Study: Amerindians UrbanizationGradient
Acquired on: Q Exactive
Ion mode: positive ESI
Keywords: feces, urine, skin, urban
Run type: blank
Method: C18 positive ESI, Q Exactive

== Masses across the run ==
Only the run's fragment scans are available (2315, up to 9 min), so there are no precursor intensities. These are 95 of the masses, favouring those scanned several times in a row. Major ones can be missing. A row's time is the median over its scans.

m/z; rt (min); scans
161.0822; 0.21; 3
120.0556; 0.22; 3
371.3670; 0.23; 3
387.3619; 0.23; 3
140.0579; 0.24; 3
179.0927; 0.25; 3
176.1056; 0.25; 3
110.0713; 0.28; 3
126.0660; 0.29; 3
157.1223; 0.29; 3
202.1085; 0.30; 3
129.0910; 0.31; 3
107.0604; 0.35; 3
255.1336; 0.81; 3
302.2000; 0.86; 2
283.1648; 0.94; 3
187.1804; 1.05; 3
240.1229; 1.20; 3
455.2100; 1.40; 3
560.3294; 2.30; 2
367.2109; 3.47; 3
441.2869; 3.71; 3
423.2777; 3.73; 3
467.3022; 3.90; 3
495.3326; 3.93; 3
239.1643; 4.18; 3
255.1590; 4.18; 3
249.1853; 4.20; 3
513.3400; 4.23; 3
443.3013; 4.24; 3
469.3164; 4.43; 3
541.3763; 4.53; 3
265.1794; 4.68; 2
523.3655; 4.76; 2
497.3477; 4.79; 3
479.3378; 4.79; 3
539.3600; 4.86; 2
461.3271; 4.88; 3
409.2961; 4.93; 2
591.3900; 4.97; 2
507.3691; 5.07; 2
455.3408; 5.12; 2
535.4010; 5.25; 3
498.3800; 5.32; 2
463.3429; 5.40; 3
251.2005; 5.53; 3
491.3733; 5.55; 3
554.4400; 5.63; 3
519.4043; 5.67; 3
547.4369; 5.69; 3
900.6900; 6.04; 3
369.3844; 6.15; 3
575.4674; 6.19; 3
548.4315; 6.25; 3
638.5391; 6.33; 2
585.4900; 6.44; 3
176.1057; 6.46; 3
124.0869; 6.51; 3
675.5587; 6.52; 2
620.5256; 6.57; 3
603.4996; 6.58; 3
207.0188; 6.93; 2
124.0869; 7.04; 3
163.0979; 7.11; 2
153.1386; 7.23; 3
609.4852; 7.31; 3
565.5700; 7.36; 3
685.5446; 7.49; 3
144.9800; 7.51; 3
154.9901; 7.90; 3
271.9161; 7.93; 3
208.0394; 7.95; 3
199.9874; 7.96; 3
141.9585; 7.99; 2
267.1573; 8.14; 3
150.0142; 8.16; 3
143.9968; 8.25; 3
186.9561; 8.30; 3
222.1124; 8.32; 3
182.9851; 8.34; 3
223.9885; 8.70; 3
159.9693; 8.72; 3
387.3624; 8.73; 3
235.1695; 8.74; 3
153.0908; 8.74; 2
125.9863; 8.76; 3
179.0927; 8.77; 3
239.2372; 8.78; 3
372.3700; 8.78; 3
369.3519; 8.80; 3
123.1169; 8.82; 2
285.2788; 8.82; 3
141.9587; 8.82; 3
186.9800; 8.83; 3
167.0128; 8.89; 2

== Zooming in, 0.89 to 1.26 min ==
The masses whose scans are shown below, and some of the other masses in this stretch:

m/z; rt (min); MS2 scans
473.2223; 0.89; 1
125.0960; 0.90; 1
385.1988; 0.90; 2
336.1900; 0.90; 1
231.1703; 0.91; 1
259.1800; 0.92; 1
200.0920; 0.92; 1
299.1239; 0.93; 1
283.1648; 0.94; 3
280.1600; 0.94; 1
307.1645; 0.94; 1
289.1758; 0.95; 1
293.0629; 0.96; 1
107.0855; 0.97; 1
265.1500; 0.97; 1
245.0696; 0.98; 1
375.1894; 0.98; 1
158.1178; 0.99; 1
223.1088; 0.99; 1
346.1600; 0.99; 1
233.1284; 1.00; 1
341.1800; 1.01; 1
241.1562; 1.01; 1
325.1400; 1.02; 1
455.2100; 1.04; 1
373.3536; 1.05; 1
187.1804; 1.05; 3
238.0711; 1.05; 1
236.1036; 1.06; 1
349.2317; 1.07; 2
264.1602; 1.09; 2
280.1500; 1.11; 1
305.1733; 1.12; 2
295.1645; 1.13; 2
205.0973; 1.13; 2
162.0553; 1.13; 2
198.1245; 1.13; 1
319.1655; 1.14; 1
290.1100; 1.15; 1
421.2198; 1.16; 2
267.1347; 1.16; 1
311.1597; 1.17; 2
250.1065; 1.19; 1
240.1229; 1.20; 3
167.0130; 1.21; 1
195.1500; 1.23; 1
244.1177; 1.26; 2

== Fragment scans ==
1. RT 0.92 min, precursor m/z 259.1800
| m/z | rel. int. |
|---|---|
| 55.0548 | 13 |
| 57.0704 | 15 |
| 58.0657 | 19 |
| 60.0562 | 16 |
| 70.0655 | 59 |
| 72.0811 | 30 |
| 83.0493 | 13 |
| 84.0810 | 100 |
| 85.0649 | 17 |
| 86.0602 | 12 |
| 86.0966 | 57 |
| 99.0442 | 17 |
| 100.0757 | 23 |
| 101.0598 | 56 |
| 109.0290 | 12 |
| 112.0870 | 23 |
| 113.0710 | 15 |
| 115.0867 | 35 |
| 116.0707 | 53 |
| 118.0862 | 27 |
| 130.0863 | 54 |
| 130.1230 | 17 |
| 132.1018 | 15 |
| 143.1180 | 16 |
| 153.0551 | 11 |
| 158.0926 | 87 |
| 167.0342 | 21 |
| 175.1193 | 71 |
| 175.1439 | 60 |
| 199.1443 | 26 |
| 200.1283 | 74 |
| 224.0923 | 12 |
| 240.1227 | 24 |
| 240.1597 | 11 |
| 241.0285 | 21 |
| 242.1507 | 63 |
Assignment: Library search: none. No confident formula. By mass alone: 115.0867 C5H11N2O+, 113.0710 C5H9N2O+, 86.0966 C5H12N+, 86.0602 C4H8NO+, 84.0810 C5H10N+, 72.0811 C4H10N+, 70.0655 C4H8N+, 58.0657 C3H8N+, 57.0704 C4H9+, 55.0548 C4H7+.

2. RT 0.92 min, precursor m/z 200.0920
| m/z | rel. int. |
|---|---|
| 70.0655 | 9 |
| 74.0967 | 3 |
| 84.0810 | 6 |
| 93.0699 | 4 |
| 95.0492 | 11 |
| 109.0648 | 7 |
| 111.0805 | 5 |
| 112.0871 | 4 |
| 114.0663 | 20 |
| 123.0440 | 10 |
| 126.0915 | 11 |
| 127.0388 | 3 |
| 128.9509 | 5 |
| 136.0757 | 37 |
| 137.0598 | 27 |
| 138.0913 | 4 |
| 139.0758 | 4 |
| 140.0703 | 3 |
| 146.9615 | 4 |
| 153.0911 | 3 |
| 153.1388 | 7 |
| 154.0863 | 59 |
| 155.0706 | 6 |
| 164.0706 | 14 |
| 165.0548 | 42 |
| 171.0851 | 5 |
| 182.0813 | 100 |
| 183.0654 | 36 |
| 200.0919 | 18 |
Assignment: The ion is C9H14NO4+. A better scan would help confirm this. Estimated probability 0.97.
Peak formulas, by exact mass:
  200.0919 = C9H14NO4+ (precursor)
  183.0654 = C9H11O4+
  182.0813 = C9H12NO3+
  165.0548 = C9H9O3+
  164.0706 = C9H10NO2+
  155.0706 = C8H11O3+
  154.0863 = C8H12NO2+
  138.0913 = C8H12NO+
  137.0598 = C8H9O2+
  136.0757 = C8H10NO+
  126.0915 = C7H12NO+
  123.0440 = C7H7O2+
  111.0805 = C7H11O+
  109.0648 = C7H9O+
  95.0492 = C6H7O+
  84.0810 = C5H10N+
  70.0655 = C4H8N+

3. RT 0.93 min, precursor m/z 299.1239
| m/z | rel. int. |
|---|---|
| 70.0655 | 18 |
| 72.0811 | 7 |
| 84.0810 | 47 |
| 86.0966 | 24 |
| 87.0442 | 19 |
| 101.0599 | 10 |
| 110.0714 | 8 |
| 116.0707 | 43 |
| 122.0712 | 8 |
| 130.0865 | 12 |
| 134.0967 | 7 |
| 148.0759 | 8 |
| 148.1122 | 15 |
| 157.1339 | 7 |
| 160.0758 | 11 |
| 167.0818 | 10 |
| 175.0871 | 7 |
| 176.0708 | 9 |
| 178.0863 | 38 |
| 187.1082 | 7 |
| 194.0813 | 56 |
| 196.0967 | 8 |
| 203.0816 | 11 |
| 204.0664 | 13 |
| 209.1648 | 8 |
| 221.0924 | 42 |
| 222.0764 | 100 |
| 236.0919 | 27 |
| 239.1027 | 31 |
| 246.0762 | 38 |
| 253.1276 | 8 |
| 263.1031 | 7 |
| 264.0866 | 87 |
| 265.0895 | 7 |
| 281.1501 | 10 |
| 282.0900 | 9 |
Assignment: Tentative composition C13H19N2O6+. Estimated probability 0.74.
Candidates for C13H15NO6 [M+NH4]+, with the chance of each:
  16% O=C(O)CCc1cc(O)c2n(c1=O)C(C(=O)O)CCC2
  84% other
Peak formulas, by exact mass:
  264.0866 = C13H14NO5+
  263.1031 = C13H15N2O4+
  246.0762 = C13H12NO4+
  239.1027 = C11H15N2O4+
  236.0919 = C12H14NO4+
  222.0764 = C11H12NO4+
  221.0924 = C11H13N2O3+
  204.0664 = C11H10NO3+
  203.0816 = C11H11N2O2+
  196.0967 = C10H14NO3+
  194.0813 = C10H12NO3+
  187.1082 = C8H15N2O3+
  178.0863 = C10H12NO2+
  176.0708 = C10H10NO2+
  175.0871 = C10H11N2O+
  167.0818 = C8H11N2O2+
  160.0758 = C10H10NO+
  148.1122 = C10H14N+
  148.0759 = C9H10NO+
  134.0967 = C9H12N+
  130.0865 = C6H12NO2+
  116.0707 = C5H10NO2+
  101.0599 = C5H9O2+
  87.0442 = C4H7O2+
  86.0966 = C5H12N+
  84.0810 = C5H10N+
  72.0811 = C4H10N+
  70.0655 = C4H8N+

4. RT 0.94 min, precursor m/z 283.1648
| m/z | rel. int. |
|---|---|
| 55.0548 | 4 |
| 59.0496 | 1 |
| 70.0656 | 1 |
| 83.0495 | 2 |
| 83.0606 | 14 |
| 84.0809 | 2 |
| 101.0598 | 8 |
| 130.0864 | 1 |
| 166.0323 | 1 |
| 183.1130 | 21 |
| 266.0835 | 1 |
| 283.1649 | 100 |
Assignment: Tentative composition C14H23N2O4+. Estimated probability 0.62.
Candidates for C14H23N2O4 [M]+, with the chance of each:
  16% Cc1n(CCCCC(=O)O)cc[n+]1CCCCC(=O)O (in silico)
  84% other
Peak formulas, by exact mass:
  283.1649 = C14H23N2O4+ (precursor)
  183.1130 = C9H15N2O2+
  130.0864 = C6H12NO2+
  101.0598 = C5H9O2+
  84.0809 = C5H10N+
  83.0606 = C4H7N2+
  83.0495 = C5H7O+
  55.0548 = C4H7+

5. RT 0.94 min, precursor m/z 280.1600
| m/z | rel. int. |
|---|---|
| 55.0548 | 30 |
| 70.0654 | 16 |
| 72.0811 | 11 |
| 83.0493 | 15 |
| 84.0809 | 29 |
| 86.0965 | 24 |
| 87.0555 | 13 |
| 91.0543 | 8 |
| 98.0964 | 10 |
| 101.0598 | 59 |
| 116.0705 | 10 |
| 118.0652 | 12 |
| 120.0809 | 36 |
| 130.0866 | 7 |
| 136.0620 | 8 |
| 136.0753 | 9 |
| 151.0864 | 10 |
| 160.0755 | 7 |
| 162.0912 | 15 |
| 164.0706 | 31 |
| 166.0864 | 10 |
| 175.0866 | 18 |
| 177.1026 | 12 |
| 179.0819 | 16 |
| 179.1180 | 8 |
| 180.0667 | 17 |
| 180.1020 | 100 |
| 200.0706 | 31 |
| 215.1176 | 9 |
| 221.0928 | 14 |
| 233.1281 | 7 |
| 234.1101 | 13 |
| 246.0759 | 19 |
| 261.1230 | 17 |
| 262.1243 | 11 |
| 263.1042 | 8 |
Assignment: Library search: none. No confident formula. By mass alone: 87.0555 C3H7N2O+, 72.0811 C4H10N+, 70.0654 C4H8N+, 55.0548 C4H7+.

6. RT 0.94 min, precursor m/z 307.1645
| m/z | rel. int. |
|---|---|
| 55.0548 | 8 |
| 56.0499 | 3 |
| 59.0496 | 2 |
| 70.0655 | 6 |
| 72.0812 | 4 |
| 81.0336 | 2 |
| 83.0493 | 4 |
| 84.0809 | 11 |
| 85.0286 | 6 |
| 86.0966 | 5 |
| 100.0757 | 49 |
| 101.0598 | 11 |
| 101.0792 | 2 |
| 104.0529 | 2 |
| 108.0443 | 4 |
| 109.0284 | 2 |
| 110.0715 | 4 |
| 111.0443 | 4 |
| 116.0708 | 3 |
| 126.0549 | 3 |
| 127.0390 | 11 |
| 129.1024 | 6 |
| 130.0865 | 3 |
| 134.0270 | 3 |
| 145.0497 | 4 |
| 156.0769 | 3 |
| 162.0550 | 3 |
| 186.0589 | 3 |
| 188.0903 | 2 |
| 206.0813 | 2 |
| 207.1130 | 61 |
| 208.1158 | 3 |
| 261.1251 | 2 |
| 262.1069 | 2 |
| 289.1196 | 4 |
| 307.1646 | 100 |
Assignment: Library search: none. Candidate ion formulas, none certain: C16H23N2O4+, score 0.44. By mass alone: 86.0966 C5H12N+, 85.0286 C4H5O2+, 84.0809 C5H10N+, 72.0812 C4H10N+, 70.0655 C4H8N+, 56.0499 C3H6N+, 55.0548 C4H7+.

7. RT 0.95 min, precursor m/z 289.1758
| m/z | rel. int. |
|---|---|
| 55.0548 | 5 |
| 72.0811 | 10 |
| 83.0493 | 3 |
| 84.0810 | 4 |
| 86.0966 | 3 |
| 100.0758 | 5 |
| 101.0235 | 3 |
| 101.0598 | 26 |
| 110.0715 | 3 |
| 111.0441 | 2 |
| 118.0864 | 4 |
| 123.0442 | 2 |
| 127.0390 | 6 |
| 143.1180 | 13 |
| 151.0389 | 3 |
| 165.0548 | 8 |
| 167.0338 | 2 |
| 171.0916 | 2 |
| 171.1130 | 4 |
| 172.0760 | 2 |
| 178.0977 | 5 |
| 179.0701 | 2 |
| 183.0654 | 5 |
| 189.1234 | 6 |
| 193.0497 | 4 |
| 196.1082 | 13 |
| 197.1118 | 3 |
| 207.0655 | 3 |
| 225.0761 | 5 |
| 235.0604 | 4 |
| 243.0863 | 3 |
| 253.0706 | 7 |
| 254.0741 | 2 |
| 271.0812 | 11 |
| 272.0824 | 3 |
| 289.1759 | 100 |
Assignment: Likely formula C13H24N2O5 ([M+H]+, ion C13H25N2O5+). A better scan would help confirm this. Estimated probability 0.72.
Peak formulas, by exact mass:
  289.1759 = C13H25N2O5+ (precursor)
  189.1234 = C8H17N2O3+
  179.0701 = C10H11O3+
  172.0760 = C11H10NO+
  171.1130 = C8H15N2O2+
  171.0916 = C11H11N2+
  151.0389 = C8H7O3+
  143.1180 = C7H15N2O+
  127.0390 = C6H7O3+
  123.0442 = C7H7O2+
  118.0864 = C5H12NO2+
  111.0441 = C6H7O2+
  101.0598 = C5H9O2+
  101.0235 = C4H5O3+
  100.0758 = C5H10NO+
  86.0966 = C5H12N+
  84.0810 = C5H10N+
  83.0493 = C5H7O+
  72.0811 = C4H10N+
  55.0548 = C4H7+

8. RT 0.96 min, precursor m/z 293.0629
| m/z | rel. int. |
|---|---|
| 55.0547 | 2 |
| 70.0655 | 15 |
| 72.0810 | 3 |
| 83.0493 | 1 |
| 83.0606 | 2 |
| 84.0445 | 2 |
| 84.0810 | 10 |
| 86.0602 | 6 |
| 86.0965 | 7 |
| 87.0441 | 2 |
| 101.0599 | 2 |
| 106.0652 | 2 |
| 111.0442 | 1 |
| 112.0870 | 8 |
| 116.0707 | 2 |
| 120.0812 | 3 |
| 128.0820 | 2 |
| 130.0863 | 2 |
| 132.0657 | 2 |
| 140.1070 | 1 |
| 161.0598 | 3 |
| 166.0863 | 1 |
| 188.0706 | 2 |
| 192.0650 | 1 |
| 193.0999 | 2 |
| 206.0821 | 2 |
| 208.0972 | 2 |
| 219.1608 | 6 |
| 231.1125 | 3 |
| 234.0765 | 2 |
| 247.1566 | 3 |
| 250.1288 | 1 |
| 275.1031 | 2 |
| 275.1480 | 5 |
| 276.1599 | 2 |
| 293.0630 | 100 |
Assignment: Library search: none. No confident formula. By mass alone: 132.0657 C5H10NO3+, 116.0707 C5H10NO2+, 106.0652 C7H8N+, 87.0441 C4H7O2+, 86.0965 C5H12N+, 86.0602 C4H8NO+, 84.0810 C5H10N+, 84.0445 C4H6NO+, 83.0606 C4H7N2+, 72.0810 C4H10N+, 70.0655 C4H8N+, 55.0547 C4H7+.

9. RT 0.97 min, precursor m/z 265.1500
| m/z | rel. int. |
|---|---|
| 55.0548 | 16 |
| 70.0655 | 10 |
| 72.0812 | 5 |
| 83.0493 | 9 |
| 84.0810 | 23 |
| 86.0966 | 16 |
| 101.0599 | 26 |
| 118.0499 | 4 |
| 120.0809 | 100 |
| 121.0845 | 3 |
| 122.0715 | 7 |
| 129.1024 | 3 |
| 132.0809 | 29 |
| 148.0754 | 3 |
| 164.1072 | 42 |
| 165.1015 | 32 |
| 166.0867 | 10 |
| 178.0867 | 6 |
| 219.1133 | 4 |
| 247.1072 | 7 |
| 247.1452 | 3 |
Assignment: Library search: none. No confident formula. By mass alone: 132.0809 C9H10N+, 120.0809 C8H10N+, 86.0966 C5H12N+, 84.0810 C5H10N+, 72.0812 C4H10N+, 70.0655 C4H8N+, 55.0548 C4H7+.

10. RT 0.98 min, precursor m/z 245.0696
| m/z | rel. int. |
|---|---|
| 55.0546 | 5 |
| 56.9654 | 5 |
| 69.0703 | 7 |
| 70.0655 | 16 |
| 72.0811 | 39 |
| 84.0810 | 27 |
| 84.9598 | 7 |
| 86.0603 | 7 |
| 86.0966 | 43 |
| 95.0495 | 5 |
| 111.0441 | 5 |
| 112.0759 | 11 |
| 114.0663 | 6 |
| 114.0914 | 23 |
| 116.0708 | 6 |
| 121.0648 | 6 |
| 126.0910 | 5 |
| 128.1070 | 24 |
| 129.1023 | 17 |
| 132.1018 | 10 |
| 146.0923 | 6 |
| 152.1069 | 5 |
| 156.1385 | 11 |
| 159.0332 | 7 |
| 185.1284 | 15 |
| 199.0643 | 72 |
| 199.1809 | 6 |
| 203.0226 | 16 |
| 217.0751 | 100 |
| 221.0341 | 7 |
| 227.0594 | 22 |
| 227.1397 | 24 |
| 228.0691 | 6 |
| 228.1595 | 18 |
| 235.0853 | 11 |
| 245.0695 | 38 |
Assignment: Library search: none. Candidate ion formulas, none certain: C10H14ClN2O3+, score 0.19; C8H13N4O3S+, score 0.08. Neutral losses: H2O to 227.0594, CO to 217.0751, C3H6 to 203.0226, CH2O2 to 199.0643. By mass alone: 116.0708 C5H10NO2+, 86.0966 C5H12N+, 86.0603 C4H8NO+, 84.0810 C5H10N+, 72.0811 C4H10N+, 70.0655 C4H8N+, 69.0703 C5H9+, 55.0546 C4H7+.

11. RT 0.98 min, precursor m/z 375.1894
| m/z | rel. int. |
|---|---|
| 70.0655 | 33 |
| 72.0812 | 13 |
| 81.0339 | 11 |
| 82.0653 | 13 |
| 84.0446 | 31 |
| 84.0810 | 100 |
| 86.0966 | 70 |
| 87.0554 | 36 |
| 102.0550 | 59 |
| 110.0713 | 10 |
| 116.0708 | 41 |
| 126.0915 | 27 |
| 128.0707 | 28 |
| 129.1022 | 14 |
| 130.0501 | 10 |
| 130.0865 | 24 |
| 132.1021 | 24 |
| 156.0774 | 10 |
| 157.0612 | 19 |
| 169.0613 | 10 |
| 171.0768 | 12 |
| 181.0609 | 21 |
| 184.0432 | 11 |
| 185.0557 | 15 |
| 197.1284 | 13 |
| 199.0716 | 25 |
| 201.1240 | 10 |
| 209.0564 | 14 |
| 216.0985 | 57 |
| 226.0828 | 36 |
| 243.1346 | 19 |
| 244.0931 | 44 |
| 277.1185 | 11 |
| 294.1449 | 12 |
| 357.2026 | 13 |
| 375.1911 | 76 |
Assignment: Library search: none. Candidate ion formulas, none certain: C20H27N2O5+, score 0.27. By mass alone: 130.0501 C5H8NO3+, 116.0708 C5H10NO2+, 102.0550 C4H8NO2+, 87.0554 C3H7N2O+, 86.0966 C5H12N+, 84.0810 C5H10N+, 84.0446 C4H6NO+, 82.0653 C5H8N+, 81.0339 C5H5O+, 72.0812 C4H10N+, 70.0655 C4H8N+.

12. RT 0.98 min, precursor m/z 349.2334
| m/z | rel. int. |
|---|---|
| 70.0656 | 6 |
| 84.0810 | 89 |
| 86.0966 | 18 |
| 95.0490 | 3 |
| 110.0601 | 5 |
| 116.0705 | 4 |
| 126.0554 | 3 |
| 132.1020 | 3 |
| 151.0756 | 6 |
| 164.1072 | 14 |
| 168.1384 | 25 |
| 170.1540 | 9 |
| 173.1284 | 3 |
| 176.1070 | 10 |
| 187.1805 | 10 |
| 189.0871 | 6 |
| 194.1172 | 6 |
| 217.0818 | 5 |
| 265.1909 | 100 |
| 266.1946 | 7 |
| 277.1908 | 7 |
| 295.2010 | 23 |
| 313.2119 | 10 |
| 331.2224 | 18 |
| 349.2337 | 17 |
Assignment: Likely formula C16H32N2O6 ([M+H]+, ion C16H33N2O6+). Estimated probability 0.83.
Peak formulas, by exact mass:
  349.2337 = C16H33N2O6+ (precursor)
  331.2224 = C16H31N2O5+
  313.2119 = C16H29N2O4+
  295.2010 = C16H27N2O3+
  277.1908 = C16H25N2O2+
  265.1909 = C15H25N2O2+
  189.0871 = C7H13N2O4+
  187.1805 = C10H23N2O+
  176.1070 = C11H14NO+
  170.1540 = C10H20NO+
  168.1384 = C10H18NO+
  164.1072 = C10H14NO+
  151.0756 = C9H11O2+
  116.0705 = C5H10NO2+
  110.0601 = C6H8NO+
  86.0966 = C5H12N+
  84.0810 = C5H10N+
  70.0656 = C4H8N+

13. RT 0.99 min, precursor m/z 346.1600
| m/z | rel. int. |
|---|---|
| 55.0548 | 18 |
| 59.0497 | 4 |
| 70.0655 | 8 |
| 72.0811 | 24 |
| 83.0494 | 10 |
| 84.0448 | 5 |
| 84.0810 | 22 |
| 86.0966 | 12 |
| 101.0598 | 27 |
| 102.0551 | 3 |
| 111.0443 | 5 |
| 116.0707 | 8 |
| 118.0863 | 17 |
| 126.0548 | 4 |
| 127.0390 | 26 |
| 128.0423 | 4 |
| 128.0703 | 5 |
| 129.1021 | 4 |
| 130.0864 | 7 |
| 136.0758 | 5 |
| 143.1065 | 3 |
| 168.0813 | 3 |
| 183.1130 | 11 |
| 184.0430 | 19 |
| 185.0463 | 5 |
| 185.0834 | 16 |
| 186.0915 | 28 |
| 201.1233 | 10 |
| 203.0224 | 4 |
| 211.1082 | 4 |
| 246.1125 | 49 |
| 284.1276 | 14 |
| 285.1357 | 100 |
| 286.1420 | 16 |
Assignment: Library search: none. No confident formula. By mass alone: 118.0863 C5H12NO2+, 116.0707 C5H10NO2+, 86.0966 C5H12N+, 84.0810 C5H10N+, 84.0448 C4H6NO+, 72.0811 C4H10N+, 70.0655 C4H8N+, 55.0548 C4H7+.

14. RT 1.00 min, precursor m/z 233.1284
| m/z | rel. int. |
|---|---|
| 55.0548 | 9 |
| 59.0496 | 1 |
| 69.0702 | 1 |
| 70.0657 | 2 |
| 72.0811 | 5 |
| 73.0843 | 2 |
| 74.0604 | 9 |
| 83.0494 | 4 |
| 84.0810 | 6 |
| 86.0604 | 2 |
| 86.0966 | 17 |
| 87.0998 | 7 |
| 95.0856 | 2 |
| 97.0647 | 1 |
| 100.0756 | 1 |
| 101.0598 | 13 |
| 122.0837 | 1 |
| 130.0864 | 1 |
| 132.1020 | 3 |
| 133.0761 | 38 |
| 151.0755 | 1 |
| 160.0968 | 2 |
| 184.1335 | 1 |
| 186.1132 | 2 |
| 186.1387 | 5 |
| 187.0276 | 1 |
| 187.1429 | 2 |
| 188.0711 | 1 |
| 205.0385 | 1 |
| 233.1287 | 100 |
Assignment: Tentative composition C13H17N2O2+. Estimated probability 0.79.
Peak formulas, by exact mass:
  233.1287 = C13H17N2O2+ (precursor)
  133.0761 = C8H9N2+
  101.0598 = C5H9O2+
  95.0856 = C7H11+
  86.0966 = C5H12N+
  86.0604 = C4H8NO+
  84.0810 = C5H10N+
  83.0494 = C5H7O+
  74.0604 = C3H8NO+
  72.0811 = C4H10N+
  70.0657 = C4H8N+
  55.0548 = C4H7+

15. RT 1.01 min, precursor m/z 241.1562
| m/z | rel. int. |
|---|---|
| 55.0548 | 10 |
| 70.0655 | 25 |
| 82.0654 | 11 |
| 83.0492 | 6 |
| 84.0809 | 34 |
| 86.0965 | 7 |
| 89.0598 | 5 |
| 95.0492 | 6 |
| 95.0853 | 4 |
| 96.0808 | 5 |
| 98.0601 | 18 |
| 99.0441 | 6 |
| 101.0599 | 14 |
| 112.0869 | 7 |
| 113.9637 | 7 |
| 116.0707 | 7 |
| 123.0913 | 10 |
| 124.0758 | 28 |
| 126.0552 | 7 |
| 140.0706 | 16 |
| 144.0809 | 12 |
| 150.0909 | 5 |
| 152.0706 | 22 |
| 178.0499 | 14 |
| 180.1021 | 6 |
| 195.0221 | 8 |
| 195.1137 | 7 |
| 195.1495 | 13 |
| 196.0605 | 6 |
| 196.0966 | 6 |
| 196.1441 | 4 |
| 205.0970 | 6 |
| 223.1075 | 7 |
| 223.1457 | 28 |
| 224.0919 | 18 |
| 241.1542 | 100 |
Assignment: Tentative composition C12H21N2O3+. This spectrum alone may not be enough to confirm it. Estimated probability 0.55.
Peak formulas, by exact mass:
  241.1542 = C12H21N2O3+ (precursor)
  223.1457 = C12H19N2O2+
  196.0966 = C10H14NO3+
  195.1495 = C11H19N2O+
  195.1137 = C10H15N2O2+
  180.1021 = C10H14NO2+
  152.0706 = C8H10NO2+
  150.0909 = C9H12NO+
  144.0809 = C10H10N+
  140.0706 = C7H10NO2+
  126.0552 = C6H8NO2+
  124.0758 = C7H10NO+
  123.0913 = C7H11N2+
  116.0707 = C5H10NO2+
  101.0599 = C5H9O2+
  99.0441 = C5H7O2+
  98.0601 = C5H8NO+
  96.0808 = C6H10N+
  95.0853 = C7H11+
  95.0492 = C6H7O+
  86.0965 = C5H12N+
  84.0809 = C5H10N+
  83.0492 = C5H7O+
  82.0654 = C5H8N+
  70.0655 = C4H8N+
  55.0548 = C4H7+

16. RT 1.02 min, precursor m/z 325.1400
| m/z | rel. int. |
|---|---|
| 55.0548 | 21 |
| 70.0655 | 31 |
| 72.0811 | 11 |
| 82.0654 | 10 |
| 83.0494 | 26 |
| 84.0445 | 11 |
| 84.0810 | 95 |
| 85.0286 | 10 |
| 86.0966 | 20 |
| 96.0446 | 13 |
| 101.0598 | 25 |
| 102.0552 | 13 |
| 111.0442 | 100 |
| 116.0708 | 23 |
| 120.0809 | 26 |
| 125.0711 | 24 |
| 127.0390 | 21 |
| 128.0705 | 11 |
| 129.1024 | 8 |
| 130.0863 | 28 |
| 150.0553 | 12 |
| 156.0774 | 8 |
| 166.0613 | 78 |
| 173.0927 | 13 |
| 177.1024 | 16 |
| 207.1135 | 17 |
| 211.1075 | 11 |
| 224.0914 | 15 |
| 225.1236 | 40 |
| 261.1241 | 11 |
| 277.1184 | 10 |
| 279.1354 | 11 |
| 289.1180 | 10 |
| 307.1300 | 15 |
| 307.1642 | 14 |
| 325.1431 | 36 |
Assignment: Likely formula C15H20N2O6 ([M+H]+, ion C15H21N2O6+). Estimated probability 0.77.
Peak formulas, by exact mass:
  325.1431 = C15H21N2O6+ (precursor)
  307.1300 = C15H19N2O5+
  289.1180 = C15H17N2O4+
  279.1354 = C14H19N2O4+
  277.1184 = C14H17N2O4+
  261.1241 = C14H17N2O3+
  225.1236 = C11H17N2O3+
  224.0914 = C11H14NO4+
  211.1075 = C10H15N2O3+
  207.1135 = C11H15N2O2+
  177.1024 = C10H13N2O+
  173.0927 = C7H13N2O3+
  150.0553 = C8H8NO2+
  130.0863 = C6H12NO2+
  129.1024 = C6H13N2O+
  128.0705 = C6H10NO2+
  127.0390 = C6H7O3+
  125.0711 = C6H9N2O+
  120.0809 = C8H10N+
  116.0708 = C5H10NO2+
  111.0442 = C6H7O2+
  102.0552 = C4H8NO2+
  101.0598 = C5H9O2+
  96.0446 = C5H6NO+
  86.0966 = C5H12N+
  85.0286 = C4H5O2+
  84.0810 = C5H10N+
  84.0445 = C4H6NO+
  83.0494 = C5H7O+
  82.0654 = C5H8N+
  72.0811 = C4H10N+
  70.0655 = C4H8N+
  55.0548 = C4H7+

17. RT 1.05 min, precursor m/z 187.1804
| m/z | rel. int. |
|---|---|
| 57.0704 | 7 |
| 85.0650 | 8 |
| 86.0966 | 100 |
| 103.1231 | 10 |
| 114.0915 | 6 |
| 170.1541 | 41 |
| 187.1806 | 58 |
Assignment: The ion is C10H23N2O+. Estimated probability 1.00.
Peak formulas, by exact mass:
  187.1806 = C10H23N2O+ (precursor)
  170.1541 = C10H20NO+
  114.0915 = C6H12NO+
  103.1231 = C5H15N2+
  86.0966 = C5H12N+
  85.0650 = C5H9O+
  57.0704 = C4H9+

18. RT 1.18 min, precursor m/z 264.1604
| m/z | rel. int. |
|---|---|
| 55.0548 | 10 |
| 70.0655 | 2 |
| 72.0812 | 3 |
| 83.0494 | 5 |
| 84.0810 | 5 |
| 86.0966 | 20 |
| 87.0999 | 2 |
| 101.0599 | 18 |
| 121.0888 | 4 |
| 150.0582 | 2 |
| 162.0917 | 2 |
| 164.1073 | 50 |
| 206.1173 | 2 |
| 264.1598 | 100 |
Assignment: The ion is C15H22NO3+. Estimated probability 1.00.
Peak formulas, by exact mass:
  264.1598 = C15H22NO3+ (precursor)
  206.1173 = C12H16NO2+
  164.1073 = C10H14NO+
  101.0599 = C5H9O2+
  86.0966 = C5H12N+
  84.0810 = C5H10N+
  83.0494 = C5H7O+
  72.0812 = C4H10N+
  55.0548 = C4H7+

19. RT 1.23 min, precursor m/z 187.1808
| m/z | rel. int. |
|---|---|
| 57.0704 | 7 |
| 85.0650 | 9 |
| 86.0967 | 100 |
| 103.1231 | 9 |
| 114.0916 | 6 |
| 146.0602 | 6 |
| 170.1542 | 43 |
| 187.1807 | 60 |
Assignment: The ion is C10H23N2O+. Estimated probability 1.00.
Peak formulas, by exact mass:
  187.1807 = C10H23N2O+ (precursor)
  170.1542 = C10H20NO+
  114.0916 = C6H12NO+
  103.1231 = C5H15N2+
  86.0967 = C5H12N+
  85.0650 = C5H9O+
  57.0704 = C4H9+

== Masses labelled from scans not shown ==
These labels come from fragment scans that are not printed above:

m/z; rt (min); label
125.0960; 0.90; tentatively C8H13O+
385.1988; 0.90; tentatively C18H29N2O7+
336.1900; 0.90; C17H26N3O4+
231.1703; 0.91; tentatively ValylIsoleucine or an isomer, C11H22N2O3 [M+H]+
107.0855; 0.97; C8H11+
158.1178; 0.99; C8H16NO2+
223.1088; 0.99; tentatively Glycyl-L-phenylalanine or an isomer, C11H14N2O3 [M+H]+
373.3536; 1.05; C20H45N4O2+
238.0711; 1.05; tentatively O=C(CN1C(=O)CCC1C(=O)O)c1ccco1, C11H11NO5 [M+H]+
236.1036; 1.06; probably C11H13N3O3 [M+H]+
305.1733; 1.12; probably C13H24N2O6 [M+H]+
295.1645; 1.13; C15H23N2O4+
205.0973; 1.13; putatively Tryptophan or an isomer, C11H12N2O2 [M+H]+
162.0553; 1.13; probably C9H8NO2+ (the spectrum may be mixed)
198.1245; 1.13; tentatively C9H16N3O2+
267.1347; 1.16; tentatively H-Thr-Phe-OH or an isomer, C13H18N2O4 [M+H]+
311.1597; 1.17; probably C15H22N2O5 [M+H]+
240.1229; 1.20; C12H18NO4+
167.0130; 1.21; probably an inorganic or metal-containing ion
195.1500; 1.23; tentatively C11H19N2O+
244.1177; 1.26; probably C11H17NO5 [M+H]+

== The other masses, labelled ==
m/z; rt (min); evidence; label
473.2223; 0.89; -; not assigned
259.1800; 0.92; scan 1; not assigned
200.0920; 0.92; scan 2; probably C9H14NO4+
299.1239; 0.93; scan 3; tentatively C13H19N2O6+
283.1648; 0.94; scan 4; tentatively C14H23N2O4+
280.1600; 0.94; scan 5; not assigned
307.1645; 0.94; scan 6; not assigned
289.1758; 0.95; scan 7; probably C13H24N2O5 [M+H]+
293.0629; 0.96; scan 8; not assigned
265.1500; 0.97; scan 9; not assigned
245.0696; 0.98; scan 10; not assigned
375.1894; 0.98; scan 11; not assigned
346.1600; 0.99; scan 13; not assigned
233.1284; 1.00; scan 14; tentatively C13H17N2O2+
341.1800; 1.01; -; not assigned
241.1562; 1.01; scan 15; tentatively C12H21N2O3+
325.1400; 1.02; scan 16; probably C15H20N2O6 [M+H]+
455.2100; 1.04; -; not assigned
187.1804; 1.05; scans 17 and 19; C10H23N2O+
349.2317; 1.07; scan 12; probably C16H32N2O6 [M+H]+
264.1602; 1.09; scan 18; C15H22NO3+
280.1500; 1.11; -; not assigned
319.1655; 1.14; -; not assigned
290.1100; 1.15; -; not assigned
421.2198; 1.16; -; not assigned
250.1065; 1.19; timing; probably [M+H-NH3]+ of the molecule that gives 267.1347 (tentatively H-Thr-Phe-OH or an isomer)

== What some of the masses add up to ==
- At 1.16 min, 2 masses probably come from one molecule, tentatively H-Thr-Phe-OH or an isomer (C13H18N2O4): 267.1347 [M+H]+ and 250.1065 [M+H-NH3]+.